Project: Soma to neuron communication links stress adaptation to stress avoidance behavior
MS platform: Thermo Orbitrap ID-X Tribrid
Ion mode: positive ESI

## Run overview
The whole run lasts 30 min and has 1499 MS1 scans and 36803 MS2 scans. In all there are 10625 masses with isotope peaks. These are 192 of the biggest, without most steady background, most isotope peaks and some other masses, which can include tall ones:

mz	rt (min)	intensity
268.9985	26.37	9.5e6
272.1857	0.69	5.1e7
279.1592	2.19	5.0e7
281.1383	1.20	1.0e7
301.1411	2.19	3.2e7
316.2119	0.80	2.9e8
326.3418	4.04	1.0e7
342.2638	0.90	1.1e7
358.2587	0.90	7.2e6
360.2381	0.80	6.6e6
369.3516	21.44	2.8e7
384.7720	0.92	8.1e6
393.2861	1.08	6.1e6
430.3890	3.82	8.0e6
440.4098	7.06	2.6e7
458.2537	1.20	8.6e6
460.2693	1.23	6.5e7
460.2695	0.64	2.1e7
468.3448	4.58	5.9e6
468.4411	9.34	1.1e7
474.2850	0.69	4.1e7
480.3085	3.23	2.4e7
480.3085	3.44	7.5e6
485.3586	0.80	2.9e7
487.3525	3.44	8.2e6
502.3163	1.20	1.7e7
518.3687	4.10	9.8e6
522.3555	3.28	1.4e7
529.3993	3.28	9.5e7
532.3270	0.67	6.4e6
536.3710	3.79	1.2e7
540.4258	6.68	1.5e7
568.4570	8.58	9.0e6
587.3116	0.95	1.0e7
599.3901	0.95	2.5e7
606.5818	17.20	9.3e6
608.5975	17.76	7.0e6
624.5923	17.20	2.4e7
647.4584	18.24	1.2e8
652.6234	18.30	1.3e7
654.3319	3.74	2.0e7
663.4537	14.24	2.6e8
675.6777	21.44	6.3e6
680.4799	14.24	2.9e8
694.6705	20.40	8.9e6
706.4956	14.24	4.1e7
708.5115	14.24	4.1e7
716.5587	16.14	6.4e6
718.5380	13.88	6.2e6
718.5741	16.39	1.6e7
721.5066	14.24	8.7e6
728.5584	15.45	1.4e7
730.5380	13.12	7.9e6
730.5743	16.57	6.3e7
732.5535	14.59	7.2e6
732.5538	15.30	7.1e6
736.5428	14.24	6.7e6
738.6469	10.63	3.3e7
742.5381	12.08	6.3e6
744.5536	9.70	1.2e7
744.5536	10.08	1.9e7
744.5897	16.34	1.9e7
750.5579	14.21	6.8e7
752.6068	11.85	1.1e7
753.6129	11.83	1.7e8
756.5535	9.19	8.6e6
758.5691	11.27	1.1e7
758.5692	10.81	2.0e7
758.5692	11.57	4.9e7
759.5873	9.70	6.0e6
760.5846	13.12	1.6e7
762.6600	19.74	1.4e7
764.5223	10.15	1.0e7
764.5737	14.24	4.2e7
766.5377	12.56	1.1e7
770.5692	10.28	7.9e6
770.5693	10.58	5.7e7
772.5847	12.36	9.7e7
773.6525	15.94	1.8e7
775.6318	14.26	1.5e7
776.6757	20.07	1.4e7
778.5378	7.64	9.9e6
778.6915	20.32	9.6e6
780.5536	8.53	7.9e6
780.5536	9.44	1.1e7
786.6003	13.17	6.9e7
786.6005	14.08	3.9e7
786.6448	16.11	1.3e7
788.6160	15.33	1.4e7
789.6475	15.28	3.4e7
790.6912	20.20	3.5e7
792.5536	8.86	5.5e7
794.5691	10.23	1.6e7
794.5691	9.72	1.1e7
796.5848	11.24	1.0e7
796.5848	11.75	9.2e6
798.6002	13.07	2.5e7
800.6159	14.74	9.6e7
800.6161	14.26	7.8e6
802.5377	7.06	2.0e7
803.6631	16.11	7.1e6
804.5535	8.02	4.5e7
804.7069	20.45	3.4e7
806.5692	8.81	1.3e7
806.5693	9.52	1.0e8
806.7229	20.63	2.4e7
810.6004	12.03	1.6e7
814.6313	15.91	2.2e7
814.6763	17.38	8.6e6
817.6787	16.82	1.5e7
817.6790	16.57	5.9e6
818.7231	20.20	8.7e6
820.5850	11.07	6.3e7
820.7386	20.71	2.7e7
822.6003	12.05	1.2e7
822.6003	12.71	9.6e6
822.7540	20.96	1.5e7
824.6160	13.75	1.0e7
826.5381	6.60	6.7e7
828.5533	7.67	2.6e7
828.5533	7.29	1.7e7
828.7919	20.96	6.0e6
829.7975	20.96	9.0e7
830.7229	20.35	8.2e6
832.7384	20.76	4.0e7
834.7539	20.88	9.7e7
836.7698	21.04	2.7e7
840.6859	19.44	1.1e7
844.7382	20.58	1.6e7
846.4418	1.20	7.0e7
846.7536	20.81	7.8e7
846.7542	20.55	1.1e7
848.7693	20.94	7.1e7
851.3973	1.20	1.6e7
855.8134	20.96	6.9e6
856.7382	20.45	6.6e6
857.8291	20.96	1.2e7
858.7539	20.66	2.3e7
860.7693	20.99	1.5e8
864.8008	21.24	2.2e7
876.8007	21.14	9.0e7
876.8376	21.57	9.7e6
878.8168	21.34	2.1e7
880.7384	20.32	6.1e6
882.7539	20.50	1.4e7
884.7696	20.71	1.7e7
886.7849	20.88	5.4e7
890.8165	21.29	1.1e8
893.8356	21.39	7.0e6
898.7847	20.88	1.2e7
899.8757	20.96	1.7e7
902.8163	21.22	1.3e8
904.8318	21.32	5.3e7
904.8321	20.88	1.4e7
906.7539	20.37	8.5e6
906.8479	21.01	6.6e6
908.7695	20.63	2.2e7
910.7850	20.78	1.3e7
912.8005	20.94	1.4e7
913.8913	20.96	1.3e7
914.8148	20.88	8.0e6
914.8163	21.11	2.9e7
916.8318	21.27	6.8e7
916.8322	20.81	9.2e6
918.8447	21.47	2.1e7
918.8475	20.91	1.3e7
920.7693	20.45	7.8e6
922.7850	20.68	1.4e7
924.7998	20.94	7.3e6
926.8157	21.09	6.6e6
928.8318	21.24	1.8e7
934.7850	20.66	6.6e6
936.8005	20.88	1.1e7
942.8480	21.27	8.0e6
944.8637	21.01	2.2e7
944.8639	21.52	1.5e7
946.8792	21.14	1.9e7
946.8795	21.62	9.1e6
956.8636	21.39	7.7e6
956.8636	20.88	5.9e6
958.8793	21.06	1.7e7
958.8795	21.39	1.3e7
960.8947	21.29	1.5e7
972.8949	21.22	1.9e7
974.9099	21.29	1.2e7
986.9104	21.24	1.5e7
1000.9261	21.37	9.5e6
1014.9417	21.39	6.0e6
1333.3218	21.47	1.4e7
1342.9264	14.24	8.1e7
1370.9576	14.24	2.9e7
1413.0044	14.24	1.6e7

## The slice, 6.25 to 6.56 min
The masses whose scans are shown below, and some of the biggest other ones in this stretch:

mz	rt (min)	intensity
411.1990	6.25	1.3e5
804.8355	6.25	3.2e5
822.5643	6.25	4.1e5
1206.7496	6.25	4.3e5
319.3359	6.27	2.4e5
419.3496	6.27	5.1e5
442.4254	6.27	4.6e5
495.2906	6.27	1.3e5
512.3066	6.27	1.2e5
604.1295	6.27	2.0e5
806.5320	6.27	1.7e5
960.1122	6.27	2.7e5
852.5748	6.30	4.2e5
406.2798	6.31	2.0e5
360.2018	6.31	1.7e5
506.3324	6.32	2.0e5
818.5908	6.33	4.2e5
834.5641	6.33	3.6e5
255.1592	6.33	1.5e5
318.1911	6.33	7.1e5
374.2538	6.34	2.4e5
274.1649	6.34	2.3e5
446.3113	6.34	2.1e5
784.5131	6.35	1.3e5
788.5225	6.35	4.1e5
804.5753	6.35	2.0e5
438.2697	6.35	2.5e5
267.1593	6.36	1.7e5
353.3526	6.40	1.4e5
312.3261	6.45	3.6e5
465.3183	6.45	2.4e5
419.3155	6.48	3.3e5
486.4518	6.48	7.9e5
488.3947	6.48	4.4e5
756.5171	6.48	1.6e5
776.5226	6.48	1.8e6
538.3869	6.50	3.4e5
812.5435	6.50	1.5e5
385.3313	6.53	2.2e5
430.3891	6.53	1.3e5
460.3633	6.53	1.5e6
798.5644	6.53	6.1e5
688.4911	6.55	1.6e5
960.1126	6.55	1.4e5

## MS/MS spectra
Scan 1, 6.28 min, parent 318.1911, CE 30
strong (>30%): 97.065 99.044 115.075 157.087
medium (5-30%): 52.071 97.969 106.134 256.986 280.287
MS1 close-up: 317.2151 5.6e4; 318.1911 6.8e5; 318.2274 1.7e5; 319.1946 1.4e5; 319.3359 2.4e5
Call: The ion is C15H28NO6+. A better scan would help confirm this. Estimated probability 0.97.
Fragment ions:
  97.065 C6H9O+
  99.044 C5H7O2+
  115.075 C6H11O2+
  157.087 C11H11N+•

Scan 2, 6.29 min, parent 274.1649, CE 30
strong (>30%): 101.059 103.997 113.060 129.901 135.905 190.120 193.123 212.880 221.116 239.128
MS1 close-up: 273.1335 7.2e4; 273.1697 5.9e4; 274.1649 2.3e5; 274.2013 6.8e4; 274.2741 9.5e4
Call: The ion is C13H24NO5+. Estimated probability 0.99.
Fragment ions:
  101.059 C5H9O2+ (loss of C8H15NO3)
  113.060 C6H9O2+ (loss of C7H15NO3)
  221.116 C13H17O3+ (loss of 2 H2O + NH3)
  239.128 C13H19O4+ (loss of H2O + NH3)

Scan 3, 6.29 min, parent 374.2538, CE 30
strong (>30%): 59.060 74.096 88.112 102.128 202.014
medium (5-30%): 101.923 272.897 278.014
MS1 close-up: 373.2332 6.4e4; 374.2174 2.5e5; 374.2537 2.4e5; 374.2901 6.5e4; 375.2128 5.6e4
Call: Ion formula probably C19H36NO6+. A better scan would help confirm this. Estimated probability 0.88. The spectrum may be mixed.
Fragment ions:
  74.096 C4H12N+
  88.112 C5H14N+
  102.128 C6H16N+

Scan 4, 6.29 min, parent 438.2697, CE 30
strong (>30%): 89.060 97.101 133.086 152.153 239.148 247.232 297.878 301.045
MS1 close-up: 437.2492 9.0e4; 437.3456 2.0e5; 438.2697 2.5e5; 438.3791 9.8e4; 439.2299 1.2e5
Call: Ion formula probably C20H40NO9+. This ion alone may not settle the call. Estimated probability 0.77. The spectrum may be mixed.
Fragment ions:
  89.060 C4H9O2+
  97.101 C7H13+
  133.086 C6H13O3+
  239.148 C10H23O6+ (loss of C10H17NO3)

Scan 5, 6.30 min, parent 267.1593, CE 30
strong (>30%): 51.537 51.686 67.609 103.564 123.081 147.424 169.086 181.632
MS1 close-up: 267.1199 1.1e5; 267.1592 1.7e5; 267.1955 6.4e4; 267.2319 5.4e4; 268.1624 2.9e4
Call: The ion is C15H23O4+. Much of the strong signal is not assigned to this ion. The spectrum may be mixed.

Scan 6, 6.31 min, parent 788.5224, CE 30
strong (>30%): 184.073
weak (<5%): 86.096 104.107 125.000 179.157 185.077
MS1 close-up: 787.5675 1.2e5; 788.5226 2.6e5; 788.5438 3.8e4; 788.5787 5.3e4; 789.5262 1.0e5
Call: Ion formula probably C45H75NO8P+. Estimated probability 0.87. Class: Glycerophospholipids. A better scan would help confirm this.
Fragment ions:
  184.073 C5H15NO4P+

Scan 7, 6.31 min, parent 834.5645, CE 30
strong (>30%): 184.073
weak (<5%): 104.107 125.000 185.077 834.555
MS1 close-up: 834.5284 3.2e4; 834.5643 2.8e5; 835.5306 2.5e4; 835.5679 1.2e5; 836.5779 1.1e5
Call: Ion formula probably C47H81NO9P+. Estimated probability 0.68.
Fragment ions:
  184.073 C5H15NO4P+
  834.555 precursor

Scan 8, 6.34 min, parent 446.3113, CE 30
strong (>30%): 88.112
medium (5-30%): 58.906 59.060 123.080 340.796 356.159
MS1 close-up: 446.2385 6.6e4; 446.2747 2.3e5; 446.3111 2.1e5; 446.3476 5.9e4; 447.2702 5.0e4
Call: By mass alone: 123.080 C8H11O+, 88.112 C5H14N+, 59.060 C2H7N2+. The spectrum may be mixed.

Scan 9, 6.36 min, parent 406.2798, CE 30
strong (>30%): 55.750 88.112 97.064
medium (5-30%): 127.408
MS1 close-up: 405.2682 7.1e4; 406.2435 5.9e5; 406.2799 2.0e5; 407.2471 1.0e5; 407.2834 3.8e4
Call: Ion formula probably C20H40NO7+. A better scan would help confirm this. Estimated probability 0.81. The spectrum may be mixed.
Fragment ions:
  88.112 C5H14N+
  97.064 C6H9O+

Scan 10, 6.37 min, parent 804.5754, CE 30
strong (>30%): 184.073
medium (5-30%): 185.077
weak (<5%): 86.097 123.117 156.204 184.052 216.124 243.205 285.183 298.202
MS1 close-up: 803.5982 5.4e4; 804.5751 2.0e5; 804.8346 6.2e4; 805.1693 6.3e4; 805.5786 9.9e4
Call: Ion formula probably C43H83NO10P+. Estimated probability 0.63.
Fragment ions:
  184.073 C5H15NO4P+

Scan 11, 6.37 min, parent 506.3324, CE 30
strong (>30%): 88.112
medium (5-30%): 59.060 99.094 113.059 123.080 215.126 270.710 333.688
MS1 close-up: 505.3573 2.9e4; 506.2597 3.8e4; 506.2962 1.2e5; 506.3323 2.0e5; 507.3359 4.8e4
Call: By mass alone: 123.080 C8H11O+, 113.059 C6H9O2+, 88.112 C5H14N+, 59.060 C2H7N2+. The spectrum may be mixed.

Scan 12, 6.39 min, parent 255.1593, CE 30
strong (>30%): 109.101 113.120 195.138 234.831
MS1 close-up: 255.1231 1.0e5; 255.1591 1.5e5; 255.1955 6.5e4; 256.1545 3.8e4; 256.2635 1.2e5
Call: Ion formula probably C14H23O4+. A better scan would help confirm this. Estimated probability 0.83. The spectrum may be mixed.
Fragment ions:
  109.101 C8H13+ (loss of C6H10O4)
  195.138 C12H19O2+ (loss of C2H4O2)

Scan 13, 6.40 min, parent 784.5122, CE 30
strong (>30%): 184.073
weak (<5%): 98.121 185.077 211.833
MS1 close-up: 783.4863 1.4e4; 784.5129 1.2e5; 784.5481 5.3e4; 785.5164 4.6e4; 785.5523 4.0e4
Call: Tentatively the lipid PS 36:4 (C42H74NO10P, [M+H]+). Estimated probability 0.62.
Fragment ions:
  184.073 C5H15NO4P+

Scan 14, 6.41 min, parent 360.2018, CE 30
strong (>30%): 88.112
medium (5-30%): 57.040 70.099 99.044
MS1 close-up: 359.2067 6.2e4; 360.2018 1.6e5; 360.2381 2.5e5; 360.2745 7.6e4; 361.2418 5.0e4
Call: The ion is C17H30NO7+. This ion alone may not settle the call. Estimated probability 0.94.
Fragment ions:
  88.112 C5H14N+
  99.044 C5H7O2+

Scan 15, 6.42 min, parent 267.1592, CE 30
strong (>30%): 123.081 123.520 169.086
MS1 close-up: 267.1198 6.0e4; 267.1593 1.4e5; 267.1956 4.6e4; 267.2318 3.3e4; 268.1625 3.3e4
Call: The ion is C15H23O4+. Estimated probability 0.99. The spectrum may be mixed.
Fragment ions:
  123.081 C8H11O+ (loss of C7H12O3)
  169.086 C9H13O3+ (loss of C6H10O)

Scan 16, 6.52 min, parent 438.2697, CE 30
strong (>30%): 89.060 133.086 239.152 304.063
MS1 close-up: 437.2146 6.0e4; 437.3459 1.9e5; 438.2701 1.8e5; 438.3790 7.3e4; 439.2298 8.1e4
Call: Ion formula probably C20H40NO9+. This ion alone may not settle the call. Estimated probability 0.79.
Fragment ions:
  89.060 C4H9O2+
  133.086 C6H13O3+
  239.152 C13H21NO3+•

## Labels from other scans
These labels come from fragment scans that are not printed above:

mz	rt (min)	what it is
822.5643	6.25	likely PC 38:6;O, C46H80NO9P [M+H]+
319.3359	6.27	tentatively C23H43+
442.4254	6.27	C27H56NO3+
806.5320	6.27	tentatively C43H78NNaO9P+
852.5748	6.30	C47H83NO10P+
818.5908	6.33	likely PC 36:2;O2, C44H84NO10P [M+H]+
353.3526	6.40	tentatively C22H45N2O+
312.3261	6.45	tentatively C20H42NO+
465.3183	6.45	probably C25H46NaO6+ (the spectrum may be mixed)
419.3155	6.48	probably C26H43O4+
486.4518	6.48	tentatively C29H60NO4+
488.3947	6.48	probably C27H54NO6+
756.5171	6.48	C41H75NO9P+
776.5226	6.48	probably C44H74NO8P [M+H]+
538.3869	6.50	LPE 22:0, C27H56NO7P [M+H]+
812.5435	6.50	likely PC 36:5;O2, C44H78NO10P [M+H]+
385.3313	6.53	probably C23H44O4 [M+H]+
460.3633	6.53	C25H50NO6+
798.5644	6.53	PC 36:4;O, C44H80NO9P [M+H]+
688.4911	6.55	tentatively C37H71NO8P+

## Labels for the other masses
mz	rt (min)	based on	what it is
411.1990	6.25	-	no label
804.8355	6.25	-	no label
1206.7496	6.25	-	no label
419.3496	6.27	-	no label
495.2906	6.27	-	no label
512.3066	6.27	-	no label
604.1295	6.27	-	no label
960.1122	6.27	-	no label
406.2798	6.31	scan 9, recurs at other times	tentatively C20H40NO7+ (the spectrum may be mixed) (perhaps background, or a peak's tail)
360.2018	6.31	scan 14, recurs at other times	probably C17H30NO7+ (perhaps background, or a peak's tail)
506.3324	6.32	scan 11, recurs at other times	no label (perhaps background, or a peak's tail)
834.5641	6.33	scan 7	tentatively C47H81NO9P+
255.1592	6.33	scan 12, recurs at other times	tentatively C14H23O4+ (the spectrum may be mixed) (perhaps background, or a peak's tail)
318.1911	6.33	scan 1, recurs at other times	probably C15H28NO6+ (perhaps background, or a peak's tail)
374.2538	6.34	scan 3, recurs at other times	tentatively C19H36NO6+ (the spectrum may be mixed) (perhaps background, or a peak's tail)
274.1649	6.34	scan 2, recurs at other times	C13H24NO5+ (perhaps background, or a peak's tail)
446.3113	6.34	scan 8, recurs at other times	no label (perhaps background, or a peak's tail)
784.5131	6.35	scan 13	tentatively PS 36:4, C42H74NO10P [M+H]+
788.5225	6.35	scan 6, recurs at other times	tentatively C45H75NO8P+ (perhaps background, or a peak's tail)
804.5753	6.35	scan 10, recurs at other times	tentatively C43H83NO10P+ (perhaps background, or a peak's tail)
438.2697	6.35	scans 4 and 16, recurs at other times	tentatively C20H40NO9+ (the spectrum may be mixed) (perhaps background, or a peak's tail)
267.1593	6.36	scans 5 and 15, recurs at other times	probably C15H23O4+ (the spectrum may be mixed) (perhaps background, or a peak's tail)
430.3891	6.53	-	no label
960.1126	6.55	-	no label